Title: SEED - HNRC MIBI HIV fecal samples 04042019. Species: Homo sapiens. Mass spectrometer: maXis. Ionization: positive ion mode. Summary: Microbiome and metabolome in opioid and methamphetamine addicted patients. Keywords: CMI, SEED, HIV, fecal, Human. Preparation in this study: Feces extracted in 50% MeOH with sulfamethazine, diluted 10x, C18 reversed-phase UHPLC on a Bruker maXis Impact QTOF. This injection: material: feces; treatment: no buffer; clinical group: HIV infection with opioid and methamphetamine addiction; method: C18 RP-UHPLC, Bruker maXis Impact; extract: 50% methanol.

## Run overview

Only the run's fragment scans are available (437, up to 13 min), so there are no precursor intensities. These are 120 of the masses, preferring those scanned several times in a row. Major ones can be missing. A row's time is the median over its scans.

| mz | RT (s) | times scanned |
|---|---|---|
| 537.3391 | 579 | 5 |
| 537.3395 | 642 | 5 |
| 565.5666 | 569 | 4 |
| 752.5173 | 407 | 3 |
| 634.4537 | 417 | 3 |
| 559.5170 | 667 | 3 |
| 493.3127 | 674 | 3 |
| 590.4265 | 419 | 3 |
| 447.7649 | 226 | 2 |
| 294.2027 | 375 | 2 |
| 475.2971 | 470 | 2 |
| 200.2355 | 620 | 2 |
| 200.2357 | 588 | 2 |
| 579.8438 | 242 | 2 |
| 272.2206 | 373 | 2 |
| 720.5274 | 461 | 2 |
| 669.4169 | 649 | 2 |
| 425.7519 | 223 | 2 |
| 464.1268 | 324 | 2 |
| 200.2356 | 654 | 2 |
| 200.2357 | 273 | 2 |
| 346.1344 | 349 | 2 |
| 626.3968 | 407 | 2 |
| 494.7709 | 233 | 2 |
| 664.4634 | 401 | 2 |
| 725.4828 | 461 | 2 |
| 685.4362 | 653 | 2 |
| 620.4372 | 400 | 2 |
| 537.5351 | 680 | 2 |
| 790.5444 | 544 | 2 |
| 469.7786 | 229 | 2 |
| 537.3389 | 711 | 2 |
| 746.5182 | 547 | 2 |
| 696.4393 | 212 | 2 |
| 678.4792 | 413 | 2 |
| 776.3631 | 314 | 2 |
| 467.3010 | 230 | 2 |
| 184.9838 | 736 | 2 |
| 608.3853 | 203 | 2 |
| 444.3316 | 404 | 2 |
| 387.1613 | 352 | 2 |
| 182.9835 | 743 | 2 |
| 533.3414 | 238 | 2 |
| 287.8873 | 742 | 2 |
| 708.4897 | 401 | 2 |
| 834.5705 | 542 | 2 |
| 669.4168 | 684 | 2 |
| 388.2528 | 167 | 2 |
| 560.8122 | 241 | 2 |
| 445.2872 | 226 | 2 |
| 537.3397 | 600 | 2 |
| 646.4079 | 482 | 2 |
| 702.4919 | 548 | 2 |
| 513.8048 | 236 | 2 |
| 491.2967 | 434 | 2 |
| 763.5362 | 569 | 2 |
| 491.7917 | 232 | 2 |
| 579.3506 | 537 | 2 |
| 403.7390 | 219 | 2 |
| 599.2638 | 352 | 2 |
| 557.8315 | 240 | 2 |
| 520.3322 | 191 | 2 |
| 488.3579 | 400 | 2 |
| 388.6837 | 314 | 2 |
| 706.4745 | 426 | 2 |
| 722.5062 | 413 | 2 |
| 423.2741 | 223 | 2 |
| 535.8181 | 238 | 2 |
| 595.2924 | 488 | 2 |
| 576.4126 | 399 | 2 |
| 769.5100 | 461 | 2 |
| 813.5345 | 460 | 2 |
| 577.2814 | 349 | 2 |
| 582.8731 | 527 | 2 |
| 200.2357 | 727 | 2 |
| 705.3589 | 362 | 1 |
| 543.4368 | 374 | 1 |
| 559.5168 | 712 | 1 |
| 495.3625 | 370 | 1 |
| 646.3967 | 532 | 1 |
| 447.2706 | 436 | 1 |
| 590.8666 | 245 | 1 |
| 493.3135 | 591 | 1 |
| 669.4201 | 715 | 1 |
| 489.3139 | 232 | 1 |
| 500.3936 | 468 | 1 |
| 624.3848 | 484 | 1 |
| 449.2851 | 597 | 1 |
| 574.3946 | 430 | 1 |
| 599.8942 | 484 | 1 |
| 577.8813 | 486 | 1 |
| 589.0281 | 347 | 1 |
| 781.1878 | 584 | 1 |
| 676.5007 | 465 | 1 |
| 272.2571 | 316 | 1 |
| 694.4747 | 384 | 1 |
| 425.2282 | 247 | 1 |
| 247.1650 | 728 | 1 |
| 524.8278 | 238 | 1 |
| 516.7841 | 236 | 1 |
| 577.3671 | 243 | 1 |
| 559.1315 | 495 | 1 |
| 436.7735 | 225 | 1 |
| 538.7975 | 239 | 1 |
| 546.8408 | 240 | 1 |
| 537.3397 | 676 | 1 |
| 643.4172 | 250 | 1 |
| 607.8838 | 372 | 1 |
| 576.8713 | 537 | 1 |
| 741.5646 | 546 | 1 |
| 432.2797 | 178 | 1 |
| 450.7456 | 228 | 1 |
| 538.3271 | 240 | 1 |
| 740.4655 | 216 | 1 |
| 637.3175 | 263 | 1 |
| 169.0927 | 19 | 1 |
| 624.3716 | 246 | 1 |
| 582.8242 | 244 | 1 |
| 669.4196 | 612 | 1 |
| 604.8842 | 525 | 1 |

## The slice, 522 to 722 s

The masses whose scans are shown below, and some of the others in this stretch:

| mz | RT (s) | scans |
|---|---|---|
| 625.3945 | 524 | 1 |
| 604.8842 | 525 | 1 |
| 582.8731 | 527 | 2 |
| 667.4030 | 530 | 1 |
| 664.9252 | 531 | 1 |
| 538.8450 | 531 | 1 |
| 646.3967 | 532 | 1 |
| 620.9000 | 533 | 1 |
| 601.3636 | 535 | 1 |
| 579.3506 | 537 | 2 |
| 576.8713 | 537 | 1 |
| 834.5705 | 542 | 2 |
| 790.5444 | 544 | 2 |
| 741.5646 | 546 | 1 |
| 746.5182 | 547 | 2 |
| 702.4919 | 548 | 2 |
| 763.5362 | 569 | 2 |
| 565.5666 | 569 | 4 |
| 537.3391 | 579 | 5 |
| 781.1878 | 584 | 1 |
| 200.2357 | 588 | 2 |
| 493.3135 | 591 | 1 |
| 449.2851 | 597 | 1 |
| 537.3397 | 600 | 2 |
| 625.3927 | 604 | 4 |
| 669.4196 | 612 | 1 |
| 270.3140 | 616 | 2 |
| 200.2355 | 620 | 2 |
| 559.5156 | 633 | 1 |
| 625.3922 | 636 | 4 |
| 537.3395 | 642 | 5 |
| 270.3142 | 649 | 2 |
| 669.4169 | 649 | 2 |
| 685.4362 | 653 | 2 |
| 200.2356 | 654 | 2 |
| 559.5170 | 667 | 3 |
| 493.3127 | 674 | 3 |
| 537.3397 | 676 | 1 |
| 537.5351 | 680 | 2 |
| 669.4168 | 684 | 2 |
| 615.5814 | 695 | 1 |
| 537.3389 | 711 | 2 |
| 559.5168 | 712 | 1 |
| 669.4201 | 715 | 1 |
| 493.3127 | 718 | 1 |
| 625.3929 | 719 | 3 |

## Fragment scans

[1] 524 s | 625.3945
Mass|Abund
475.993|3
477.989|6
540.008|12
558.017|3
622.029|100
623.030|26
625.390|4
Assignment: Ion formula probably C34H57O10+. The call may need more than this one scan. Some main peaks are unassigned, so the spectrum may be mixed.

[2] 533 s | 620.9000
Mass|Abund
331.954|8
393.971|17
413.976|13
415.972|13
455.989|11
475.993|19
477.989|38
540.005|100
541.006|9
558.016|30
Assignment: Reads as inorganic or metal-containing ion. (p = 0.80)

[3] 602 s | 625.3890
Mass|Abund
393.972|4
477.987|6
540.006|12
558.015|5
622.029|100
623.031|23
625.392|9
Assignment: Ion formula probably C32H58NaO10+. This ion alone may not settle the call. Some main peaks are unassigned, so the spectrum may be mixed.

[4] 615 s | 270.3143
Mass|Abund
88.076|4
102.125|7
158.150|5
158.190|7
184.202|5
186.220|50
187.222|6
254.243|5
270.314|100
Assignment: Ion formula C18H40N+; adduct and structure open. (p = 0.94). Likely class: Organonitrogen compounds. A better scan would help confirm this.
Assigned peaks:
270.314 C18H40N+ (precursor)
186.220 C12H28N+ (C6H12 lost)
184.202 C12H26N+ (C6H14 lost)
158.190 C10H24N+

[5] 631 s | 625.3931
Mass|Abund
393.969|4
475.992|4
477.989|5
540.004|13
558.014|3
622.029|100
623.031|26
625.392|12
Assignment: Ion formula C32H58NaO10+; adduct and structure open. This ion alone may not settle the call. Some main peaks are unassigned, so the spectrum may be mixed.

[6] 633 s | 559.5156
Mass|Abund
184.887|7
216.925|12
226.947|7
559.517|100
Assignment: Reads as inorganic or metal-containing ion. A better scan would help confirm this. (p = 0.78)

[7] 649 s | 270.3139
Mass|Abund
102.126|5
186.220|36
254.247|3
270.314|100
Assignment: Ion formula probably C18H40N+. (p = 0.88).
Assigned peaks:
270.314 C18H40N+ (precursor)
186.220 C12H28N+ (C6H12 lost)
102.126 C6H16N+

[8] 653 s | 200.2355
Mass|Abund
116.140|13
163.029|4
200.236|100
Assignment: Ion formula probably C13H30N+. A better scan would help confirm this.

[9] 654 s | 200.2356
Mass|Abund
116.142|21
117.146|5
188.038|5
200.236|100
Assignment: Ion formula probably C13H30N+. (p = 0.58).
Assigned peaks:
200.236 C13H30N+ (precursor)
116.142 C7H18N+ (C6H12 lost)

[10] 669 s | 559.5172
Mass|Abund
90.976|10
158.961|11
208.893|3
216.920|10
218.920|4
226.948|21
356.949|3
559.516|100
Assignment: Reads as inorganic or metal-containing ion. (p = 0.80)

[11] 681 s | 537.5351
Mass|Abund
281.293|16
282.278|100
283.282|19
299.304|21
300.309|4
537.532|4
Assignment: [M+H]+ of C34H68N2O2; a weak lead is N-[2-(hexadecanoylamino)ethyl]hexadecanamide, CCCCCCCCCCCCCCCC(=O)NCCNC(=O)CCCCCCCCCCCCCCC or something close to it. (p = 0.68).
Assigned peaks:
537.532 C34H69N2O2+ (precursor)
299.304 C18H39N2O+
282.278 C18H36NO+
281.293 C18H37N2+

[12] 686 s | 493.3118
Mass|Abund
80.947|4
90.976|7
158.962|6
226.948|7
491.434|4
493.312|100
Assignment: Ion formula C26H46NaO7+; adduct and structure open. This ion alone may not settle the call.

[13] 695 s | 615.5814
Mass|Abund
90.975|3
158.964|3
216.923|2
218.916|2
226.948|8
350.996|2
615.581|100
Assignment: Reads as inorganic or metal-containing ion. (p = 0.80)

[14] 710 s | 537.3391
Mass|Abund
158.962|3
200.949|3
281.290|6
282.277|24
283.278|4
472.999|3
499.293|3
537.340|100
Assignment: Ion formula probably C30H49O8+. A better scan would help confirm this.

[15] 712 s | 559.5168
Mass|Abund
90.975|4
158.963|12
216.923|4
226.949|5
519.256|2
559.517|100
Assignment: Reads as inorganic or metal-containing ion. A better scan would help confirm this. (p = 0.77)

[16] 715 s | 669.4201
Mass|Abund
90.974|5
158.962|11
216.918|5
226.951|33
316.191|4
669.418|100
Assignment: Ion formula C34H62NaO11+; adduct and structure open. This ion alone may not settle the call.

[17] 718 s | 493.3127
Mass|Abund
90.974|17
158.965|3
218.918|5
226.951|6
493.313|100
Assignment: Ion formula C26H46NaO7+; adduct and structure open. This ion alone may not settle the call.

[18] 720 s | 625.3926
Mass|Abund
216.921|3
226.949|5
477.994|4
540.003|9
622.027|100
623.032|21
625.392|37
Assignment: Ion formula C32H58NaO10+; adduct and structure open. This ion alone may not settle the call. Some main peaks are unassigned, so the spectrum may be mixed.

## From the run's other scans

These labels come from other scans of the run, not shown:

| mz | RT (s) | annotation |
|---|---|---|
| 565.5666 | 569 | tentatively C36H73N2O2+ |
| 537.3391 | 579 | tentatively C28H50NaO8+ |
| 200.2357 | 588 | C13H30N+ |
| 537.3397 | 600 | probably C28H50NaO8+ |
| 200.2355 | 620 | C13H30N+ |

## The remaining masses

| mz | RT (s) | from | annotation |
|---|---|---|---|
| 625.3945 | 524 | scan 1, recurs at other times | tentatively C34H57O10+ (the spectrum may be mixed) (perhaps background, or a peak's tail) |
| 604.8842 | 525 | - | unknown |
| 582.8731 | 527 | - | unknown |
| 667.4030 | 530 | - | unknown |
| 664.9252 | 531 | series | likely an ethoxylated polymer, one of a series with steps of C2H4O |
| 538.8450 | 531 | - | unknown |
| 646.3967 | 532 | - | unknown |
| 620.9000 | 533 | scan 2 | probably an inorganic or metal-containing ion, in a PEG-type series, so probably a contaminant |
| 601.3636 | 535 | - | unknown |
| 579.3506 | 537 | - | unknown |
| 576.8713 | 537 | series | likely an ethoxylated polymer, one of a series with steps of C2H4O |
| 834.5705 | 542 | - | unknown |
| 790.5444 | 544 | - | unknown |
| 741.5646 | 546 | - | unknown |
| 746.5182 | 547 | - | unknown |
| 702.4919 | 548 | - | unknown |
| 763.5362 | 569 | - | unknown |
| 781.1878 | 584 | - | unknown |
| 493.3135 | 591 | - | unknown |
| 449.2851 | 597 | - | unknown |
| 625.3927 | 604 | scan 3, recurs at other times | tentatively C32H58NaO10+ (the spectrum may be mixed) (perhaps background, or a peak's tail) |
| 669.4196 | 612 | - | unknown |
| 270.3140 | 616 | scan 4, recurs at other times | probably C18H40N+ (perhaps background, or a peak's tail) |
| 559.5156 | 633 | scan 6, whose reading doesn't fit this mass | unknown |
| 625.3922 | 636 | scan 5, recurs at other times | probably C32H58NaO10+ (the spectrum may be mixed) (perhaps background, or a peak's tail) |
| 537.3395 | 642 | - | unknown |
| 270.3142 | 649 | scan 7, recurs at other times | tentatively C18H40N+ (perhaps background, or a peak's tail) |
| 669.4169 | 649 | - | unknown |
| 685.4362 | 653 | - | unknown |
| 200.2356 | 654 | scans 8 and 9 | tentatively C13H30N+ |
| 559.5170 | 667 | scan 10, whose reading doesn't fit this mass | unknown |
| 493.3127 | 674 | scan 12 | probably C26H46NaO7+ |
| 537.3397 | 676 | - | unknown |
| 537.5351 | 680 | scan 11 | tentatively N-[2-(hexadecanoylamino)ethyl]hexadecanamide or an isomer, C34H68N2O2 [M+H]+, usually a lab contaminant |
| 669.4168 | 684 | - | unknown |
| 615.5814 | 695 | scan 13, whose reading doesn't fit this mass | unknown |
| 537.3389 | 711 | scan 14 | tentatively C30H49O8+ |
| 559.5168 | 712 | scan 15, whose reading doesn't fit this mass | unknown |
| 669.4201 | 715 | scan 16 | probably C34H62NaO11+ |
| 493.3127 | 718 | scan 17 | probably C26H46NaO7+ |
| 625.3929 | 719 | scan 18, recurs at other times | probably C32H58NaO10+ (the spectrum may be mixed) (perhaps background, or a peak's tail) |